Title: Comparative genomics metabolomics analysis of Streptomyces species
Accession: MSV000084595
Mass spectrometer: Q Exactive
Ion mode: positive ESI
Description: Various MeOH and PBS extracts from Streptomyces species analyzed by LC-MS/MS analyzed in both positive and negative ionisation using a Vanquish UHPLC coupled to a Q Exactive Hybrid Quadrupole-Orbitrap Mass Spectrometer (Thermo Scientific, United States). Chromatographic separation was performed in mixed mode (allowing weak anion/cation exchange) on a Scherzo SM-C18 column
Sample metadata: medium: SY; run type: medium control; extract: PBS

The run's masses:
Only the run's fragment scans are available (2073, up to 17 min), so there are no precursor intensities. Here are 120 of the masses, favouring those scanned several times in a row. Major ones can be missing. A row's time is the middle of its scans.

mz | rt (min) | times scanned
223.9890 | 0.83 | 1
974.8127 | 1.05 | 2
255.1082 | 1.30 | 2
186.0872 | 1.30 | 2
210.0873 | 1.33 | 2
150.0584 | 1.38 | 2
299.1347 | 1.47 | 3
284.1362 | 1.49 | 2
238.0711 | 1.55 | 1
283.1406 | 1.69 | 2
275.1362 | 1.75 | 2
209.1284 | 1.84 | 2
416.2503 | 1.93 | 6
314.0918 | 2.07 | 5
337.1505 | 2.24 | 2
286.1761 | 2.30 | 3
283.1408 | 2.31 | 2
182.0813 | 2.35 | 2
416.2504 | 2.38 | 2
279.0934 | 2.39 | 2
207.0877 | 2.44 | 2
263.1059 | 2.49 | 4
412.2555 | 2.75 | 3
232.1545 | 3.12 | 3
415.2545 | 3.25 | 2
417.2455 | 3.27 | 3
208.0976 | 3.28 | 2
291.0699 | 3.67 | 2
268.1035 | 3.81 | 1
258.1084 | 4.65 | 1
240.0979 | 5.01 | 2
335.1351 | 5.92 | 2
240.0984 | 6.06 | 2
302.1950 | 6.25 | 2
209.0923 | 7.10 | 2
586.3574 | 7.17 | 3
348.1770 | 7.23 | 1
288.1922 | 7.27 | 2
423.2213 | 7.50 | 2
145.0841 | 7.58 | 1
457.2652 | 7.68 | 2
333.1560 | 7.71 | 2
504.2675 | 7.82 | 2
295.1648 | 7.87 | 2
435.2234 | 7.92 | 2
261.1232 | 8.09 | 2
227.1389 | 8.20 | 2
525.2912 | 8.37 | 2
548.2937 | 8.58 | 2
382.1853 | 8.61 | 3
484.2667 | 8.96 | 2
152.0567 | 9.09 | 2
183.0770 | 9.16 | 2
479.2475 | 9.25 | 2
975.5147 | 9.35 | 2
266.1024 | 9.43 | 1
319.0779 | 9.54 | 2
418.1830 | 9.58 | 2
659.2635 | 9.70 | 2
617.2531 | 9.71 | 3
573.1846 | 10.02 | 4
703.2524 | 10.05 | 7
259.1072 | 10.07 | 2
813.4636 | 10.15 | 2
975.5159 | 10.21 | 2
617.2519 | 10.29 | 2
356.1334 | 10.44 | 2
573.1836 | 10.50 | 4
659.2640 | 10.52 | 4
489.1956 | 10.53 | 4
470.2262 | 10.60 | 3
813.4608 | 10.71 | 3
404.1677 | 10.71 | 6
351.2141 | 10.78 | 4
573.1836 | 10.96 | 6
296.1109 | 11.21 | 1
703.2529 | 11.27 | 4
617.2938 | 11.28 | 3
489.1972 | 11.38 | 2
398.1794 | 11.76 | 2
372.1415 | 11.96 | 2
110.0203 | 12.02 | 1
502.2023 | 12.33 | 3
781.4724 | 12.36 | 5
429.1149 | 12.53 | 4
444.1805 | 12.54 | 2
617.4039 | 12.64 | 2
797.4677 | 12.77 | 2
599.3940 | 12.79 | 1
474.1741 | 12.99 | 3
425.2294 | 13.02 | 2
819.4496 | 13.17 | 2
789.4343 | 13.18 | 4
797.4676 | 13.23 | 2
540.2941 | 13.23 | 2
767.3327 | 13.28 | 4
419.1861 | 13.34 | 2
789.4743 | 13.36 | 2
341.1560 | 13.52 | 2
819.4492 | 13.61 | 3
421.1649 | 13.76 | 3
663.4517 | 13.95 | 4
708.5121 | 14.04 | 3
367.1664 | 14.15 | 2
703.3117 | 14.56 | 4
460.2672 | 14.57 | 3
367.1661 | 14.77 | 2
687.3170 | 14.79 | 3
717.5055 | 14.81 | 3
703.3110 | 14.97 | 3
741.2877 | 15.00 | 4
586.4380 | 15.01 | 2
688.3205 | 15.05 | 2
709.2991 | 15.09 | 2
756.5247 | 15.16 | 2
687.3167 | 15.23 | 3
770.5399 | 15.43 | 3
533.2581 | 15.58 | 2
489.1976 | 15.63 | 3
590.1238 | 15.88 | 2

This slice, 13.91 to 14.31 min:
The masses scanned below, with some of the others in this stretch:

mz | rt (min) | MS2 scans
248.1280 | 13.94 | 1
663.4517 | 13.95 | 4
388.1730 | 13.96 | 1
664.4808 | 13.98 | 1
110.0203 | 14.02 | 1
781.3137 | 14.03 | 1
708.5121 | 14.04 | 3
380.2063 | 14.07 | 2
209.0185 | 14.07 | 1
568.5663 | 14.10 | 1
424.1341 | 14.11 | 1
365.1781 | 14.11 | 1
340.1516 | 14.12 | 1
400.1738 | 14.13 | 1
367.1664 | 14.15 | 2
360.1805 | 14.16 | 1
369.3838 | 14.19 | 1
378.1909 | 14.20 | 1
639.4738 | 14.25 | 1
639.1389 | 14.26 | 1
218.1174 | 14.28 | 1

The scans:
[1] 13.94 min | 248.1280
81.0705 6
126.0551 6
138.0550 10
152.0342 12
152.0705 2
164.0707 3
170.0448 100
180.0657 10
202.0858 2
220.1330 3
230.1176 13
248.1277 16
Composition C14H18NO3+; not identified further. Much of the strong signal is not assigned to this ion.

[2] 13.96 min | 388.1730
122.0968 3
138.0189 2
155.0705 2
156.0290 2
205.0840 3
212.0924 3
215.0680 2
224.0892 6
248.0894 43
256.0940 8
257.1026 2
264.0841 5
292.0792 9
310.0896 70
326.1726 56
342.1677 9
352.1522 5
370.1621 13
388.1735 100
Ion C19H27NNaO6+, likely [M+Na]+ of C19H27NO6; structure open.
Candidates for C19H27NO6 [M+Na]+, with the chance of each: 44% Harzianic acid, CCCC=CC=CC(O)=C1C(=O)C(CC(O)(C(=O)O)C(C)C)N(C)C1=O; 3% CCCC=CC=CC(O)=C1C(=O)NC(CC(O)(C(=O)O)C(C)CC)C1=O (in silico); 53% none of these
Peak formulas, by exact mass: m/z 122.0968 C8H12N+; m/z 224.0892 C9H15NNaO4+; m/z 248.0894 C11H15NNaO4+; m/z 256.0940 C13H15NNaO3+; m/z 264.0841 C11H15NNaO5+; m/z 292.0792 C12H15NNaO6+ (loss of C7H12); m/z 326.1726 C18H25NNaO3+ (loss of CH2O3); m/z 342.1677 C18H25NNaO4+ (loss of CH2O2); m/z 370.1621 C19H25NNaO5+ (loss of H2O); m/z 388.1735 C19H27NNaO6+ (precursor)

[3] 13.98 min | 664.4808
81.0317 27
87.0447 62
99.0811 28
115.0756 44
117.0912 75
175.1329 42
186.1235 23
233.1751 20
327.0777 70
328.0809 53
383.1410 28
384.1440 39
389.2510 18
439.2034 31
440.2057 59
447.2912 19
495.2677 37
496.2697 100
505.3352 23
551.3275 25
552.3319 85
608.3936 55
By mass alone: 117.0912 C6H13O2+, 115.0756 C6H11O2+, 99.0811 C6H11O+, 87.0447 C4H7O2+.

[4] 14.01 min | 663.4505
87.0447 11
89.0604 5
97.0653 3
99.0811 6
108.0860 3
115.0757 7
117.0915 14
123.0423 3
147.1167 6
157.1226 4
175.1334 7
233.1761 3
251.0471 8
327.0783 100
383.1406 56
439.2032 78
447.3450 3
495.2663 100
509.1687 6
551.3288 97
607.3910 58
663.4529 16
Neutral losses: C4H8 to 607.3910. By mass alone: 147.1167 C11H15+, 117.0915 C6H13O2+, 115.0757 C6H11O2+, 99.0811 C6H11O+, 89.0604 C4H9O2+, 87.0447 C4H7O2+. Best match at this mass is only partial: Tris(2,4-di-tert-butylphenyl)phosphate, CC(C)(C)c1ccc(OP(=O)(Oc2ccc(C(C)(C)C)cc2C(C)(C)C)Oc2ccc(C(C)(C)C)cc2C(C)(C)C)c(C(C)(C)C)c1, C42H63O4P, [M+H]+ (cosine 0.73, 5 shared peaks).

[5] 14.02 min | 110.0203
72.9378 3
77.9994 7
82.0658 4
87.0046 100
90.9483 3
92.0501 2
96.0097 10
Reads as inorganic or metal-containing ion. A better scan would help confirm this.

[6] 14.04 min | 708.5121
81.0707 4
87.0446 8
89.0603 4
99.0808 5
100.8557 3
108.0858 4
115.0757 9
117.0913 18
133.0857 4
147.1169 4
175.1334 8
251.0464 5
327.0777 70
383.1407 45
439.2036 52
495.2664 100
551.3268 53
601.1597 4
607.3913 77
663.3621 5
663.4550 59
Neutral losses: C2H7N to 663.4550. By mass alone: 117.0913 C6H13O2+, 115.0757 C6H11O2+, 87.0446 C4H7O2+.

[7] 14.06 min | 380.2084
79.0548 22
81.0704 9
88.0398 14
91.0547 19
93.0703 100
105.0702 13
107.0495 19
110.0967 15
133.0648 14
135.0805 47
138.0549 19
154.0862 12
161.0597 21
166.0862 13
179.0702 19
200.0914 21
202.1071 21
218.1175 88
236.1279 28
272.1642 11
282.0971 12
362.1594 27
By mass alone: 154.0862 C8H12NO2+, 138.0549 C7H8NO2+, 135.0805 C9H11O+, 110.0967 C7H12N+, 107.0495 C7H7O+, 105.0702 C8H9+, 93.0703 C7H9+, 91.0547 C7H7+, 88.0398 C3H6NO2+, 81.0704 C6H9+, 79.0548 C6H7+. Commonly read as 91.0547 (benzyl or tropylium), though other structures fit.

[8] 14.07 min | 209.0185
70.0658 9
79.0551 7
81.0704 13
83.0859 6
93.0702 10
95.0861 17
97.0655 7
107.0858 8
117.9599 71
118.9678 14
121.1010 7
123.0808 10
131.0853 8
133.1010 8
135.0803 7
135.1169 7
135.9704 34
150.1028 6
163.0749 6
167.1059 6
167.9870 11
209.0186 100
Unknown.

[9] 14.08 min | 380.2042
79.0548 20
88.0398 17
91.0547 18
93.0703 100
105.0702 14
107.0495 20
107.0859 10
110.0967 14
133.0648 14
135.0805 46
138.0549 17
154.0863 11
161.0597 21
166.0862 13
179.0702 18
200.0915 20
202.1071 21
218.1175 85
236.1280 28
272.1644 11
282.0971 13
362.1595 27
By mass alone: 154.0863 C8H12NO2+, 138.0549 C7H8NO2+, 135.0805 C9H11O+, 110.0967 C7H12N+, 107.0859 C8H11+, 107.0495 C7H7O+, 105.0702 C8H9+, 93.0703 C7H9+, 91.0547 C7H7+, 88.0398 C3H6NO2+, 79.0548 C6H7+. Commonly read as 91.0547 (benzyl or tropylium), though other structures fit.

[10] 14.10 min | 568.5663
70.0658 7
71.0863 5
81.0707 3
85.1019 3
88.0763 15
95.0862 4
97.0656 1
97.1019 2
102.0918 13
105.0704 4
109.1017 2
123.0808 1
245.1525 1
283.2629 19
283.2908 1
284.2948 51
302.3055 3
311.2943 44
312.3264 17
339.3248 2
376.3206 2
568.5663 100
Composition C36H74NO3+; not identified further.
Peak formulas, by exact mass: m/z 71.0863 C5H11+; m/z 81.0707 C6H9+; m/z 85.1019 C6H13+; m/z 95.0862 C7H11+; m/z 105.0704 C8H9+; m/z 283.2629 C18H35O2+; m/z 284.2948 C18H38NO+; m/z 302.3055 C18H40NO2+; m/z 311.2943 C20H39O2+; m/z 312.3264 C20H42NO+; m/z 568.5663 C36H74NO3+ (precursor)

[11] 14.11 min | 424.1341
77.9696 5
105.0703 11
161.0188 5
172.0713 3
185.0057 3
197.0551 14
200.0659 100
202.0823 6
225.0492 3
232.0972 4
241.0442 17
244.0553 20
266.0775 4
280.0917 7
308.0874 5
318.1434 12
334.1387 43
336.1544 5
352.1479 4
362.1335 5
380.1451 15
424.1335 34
Neutral losses: CO2 to 380.1451. By mass alone: 105.0703 C8H9+. Formula candidates: C20H27NO5PS+, score 0.08.

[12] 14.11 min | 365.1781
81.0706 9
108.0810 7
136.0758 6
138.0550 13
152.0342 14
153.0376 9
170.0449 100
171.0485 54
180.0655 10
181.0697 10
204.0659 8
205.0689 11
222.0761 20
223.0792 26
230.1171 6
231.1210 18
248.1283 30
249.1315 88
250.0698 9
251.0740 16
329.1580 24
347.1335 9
Neutral losses: 2 H2O to 329.1580. By mass alone: 138.0550 C7H8NO2+, 136.0758 C8H10NO+, 108.0810 C7H10N+, 81.0706 C6H9+.

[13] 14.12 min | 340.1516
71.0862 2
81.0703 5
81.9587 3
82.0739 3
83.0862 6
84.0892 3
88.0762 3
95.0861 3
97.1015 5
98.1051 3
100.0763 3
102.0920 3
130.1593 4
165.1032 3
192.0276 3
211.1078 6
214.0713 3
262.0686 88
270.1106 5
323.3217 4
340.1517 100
Composition C18H23NNaO4+; not identified further. Another ion of the same compound would help confirm this.

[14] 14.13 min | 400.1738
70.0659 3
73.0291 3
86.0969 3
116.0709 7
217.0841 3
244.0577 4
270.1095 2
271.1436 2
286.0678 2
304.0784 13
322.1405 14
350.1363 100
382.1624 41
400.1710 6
By mass alone: 116.0709 C5H10NO2+. Formula candidates: C20H27NNaO6+, score 0.11.

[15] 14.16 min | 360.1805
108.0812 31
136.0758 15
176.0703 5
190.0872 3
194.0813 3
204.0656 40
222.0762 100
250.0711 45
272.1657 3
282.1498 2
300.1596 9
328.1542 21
Composition C20H26NO5+; not identified further.
Peak formulas, by exact mass: m/z 108.0812 C7H10N+; m/z 136.0758 C8H10NO+; m/z 176.0703 C10H10NO2+; m/z 204.0656 C11H10NO3+; m/z 222.0762 C11H12NO4+; m/z 250.0711 C12H12NO5+; m/z 300.1596 C18H22NO3+ (loss of C2H4O2); m/z 328.1542 C19H22NO4+ (loss of CH4O)

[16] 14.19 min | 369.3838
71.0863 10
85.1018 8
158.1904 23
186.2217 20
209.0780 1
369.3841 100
Likely 1-decyl-3-dodecylurea, CCCCCCCCCCCCNC(=O)NCCCCCCCCCC or a close isomer (C23H48N2O, [M+H]+).
Peak formulas, by exact mass: m/z 71.0863 C5H11+; m/z 85.1018 C6H13+; m/z 158.1904 C10H24N+; m/z 186.2217 C12H28N+; m/z 369.3841 C23H49N2O+ (precursor)

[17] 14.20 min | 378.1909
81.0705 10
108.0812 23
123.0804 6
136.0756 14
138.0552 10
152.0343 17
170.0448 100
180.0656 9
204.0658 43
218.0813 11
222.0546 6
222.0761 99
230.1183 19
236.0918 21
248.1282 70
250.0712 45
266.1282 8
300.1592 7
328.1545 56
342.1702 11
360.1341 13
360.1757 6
Ion C20H28NO6+, likely [M+H]+ of C20H27NO6; structure open.
Peak formulas, by exact mass: m/z 81.0705 C6H9+; m/z 108.0812 C7H10N+; m/z 123.0804 C8H11O+; m/z 136.0756 C8H10NO+; m/z 138.0552 C7H8NO2+; m/z 152.0343 C7H6NO3+; m/z 170.0448 C7H8NO4+; m/z 180.0656 C9H10NO3+; m/z 204.0658 C11H10NO3+; m/z 218.0813 C12H12NO3+; m/z 222.0761 C11H12NO4+; m/z 230.1183 C14H16NO2+; m/z 236.0918 C12H14NO4+; m/z 248.1282 C14H18NO3+; m/z 250.0712 C12H12NO5+; m/z 300.1592 C18H22NO3+ (loss of C2H6O3); m/z 328.1545 C19H22NO4+; m/z 342.1702 C20H24NO4+ (loss of 2 H2O)

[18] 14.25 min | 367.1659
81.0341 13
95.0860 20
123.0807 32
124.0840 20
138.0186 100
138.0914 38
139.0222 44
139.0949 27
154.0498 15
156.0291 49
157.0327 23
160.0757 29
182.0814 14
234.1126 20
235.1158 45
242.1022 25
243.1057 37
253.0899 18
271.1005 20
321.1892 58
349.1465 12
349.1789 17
By mass alone: 138.0914 C8H12NO+, 123.0807 C8H11O+, 95.0860 C7H11+, 81.0341 C5H5O+. Formula candidates: C13H27N4O6S+, score 0.09.

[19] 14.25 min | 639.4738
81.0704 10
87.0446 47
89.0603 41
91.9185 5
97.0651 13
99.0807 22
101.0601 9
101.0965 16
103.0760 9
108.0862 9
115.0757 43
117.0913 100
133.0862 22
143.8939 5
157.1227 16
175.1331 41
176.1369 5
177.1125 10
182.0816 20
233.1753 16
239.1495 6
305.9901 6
By mass alone: 157.1227 C9H17O2+, 133.0862 C6H13O3+, 117.0913 C6H13O2+, 115.0757 C6H11O2+, 103.0760 C5H11O2+, 101.0965 C6H13O+, 101.0601 C5H9O2+, 99.0807 C6H11O+, 97.0651 C6H9O+, 89.0603 C4H9O2+, 87.0446 C4H7O2+, 81.0704 C6H9+. Commonly read as 133.0862 (polyethylene glycol unit), 89.0603 (polyethylene glycol unit), though other structures fit.

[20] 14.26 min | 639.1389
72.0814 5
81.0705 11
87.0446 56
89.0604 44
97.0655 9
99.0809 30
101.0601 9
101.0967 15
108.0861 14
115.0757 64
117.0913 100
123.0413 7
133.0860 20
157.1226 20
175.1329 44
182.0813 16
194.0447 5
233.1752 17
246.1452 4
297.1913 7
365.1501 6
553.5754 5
By mass alone: 157.1226 C9H17O2+, 133.0860 C6H13O3+, 117.0913 C6H13O2+, 115.0757 C6H11O2+, 101.0967 C6H13O+, 101.0601 C5H9O2+, 99.0809 C6H11O+, 97.0655 C6H9O+, 89.0604 C4H9O2+, 87.0446 C4H7O2+, 81.0705 C6H9+. Commonly read as 133.0860 (polyethylene glycol unit), 89.0604 (polyethylene glycol unit), though other structures fit.

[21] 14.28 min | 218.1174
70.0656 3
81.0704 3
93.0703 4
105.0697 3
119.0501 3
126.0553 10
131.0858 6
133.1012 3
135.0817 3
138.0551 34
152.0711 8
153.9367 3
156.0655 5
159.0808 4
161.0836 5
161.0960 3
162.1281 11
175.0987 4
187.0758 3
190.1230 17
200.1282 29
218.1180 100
Best ion formula, uncertain: C13H16NO2+.
Peak formulas, by exact mass: m/z 70.0656 C4H8N+; m/z 81.0704 C6H9+; m/z 93.0703 C7H9+; m/z 105.0697 C8H9+; m/z 119.0501 C8H7O+ (loss of C5H9NO); m/z 126.0553 C6H8NO2+ (loss of C7H8); m/z 131.0858 C10H11+ (loss of C3H5NO2); m/z 133.1012 C10H13+ (loss of C3H3NO2); m/z 138.0551 C7H8NO2+ (loss of C6H8); m/z 152.0711 C8H10NO2+ (loss of C5H6); m/z 159.0808 C11H11O+ (loss of C2H5NO); m/z 161.0836 C10H11NO+•; m/z 161.0960 C11H13O+ (loss of C2H3NO); m/z 162.1281 C11H16N+ (loss of C2O2); m/z 175.0987 C11H13NO+•; m/z 187.0758 C12H11O2+ (loss of CH5N); m/z 190.1230 C12H16NO+ (loss of CO); m/z 218.1180 C13H16NO2+ (precursor)

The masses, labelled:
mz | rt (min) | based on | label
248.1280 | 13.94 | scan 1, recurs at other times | probably C14H18NO3+ (the spectrum may be mixed) (perhaps background, or a peak's tail)
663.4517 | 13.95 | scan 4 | not assigned
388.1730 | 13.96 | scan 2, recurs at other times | probably C19H27NO6 [M+Na]+ (perhaps background, or a peak's tail)
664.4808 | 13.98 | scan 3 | not assigned
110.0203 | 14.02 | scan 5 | probably an inorganic or metal-containing ion
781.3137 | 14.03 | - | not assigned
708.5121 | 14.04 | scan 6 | not assigned
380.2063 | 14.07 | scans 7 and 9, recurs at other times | not assigned (perhaps background, or a peak's tail)
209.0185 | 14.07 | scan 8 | not assigned
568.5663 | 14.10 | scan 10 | C36H74NO3+
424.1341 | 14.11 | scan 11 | not assigned
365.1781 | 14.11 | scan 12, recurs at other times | not assigned (perhaps background, or a peak's tail)
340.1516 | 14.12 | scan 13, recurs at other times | probably C18H23NNaO4+ (perhaps background, or a peak's tail)
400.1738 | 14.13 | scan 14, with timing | probably [M+Na]+ of the molecule that gives 378.1909 (C20H27NO6)
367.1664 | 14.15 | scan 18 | not assigned
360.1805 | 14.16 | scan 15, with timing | probably [M+H-H2O]+ of the molecule that gives 378.1909 (C20H27NO6)
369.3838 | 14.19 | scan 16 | likely 1-decyl-3-dodecylurea or an isomer, C23H48N2O [M+H]+, usually a lab contaminant
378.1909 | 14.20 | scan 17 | probably C20H27NO6 [M+H]+
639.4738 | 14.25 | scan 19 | not assigned
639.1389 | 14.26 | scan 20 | not assigned
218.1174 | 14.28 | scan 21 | tentatively C13H16NO2+

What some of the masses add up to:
- At 14.20 min, 3 masses probably come from one molecule, C20H27NO6: 378.1909 [M+H]+, 400.1738 [M+Na]+ and 360.1805 [M+H-H2O]+.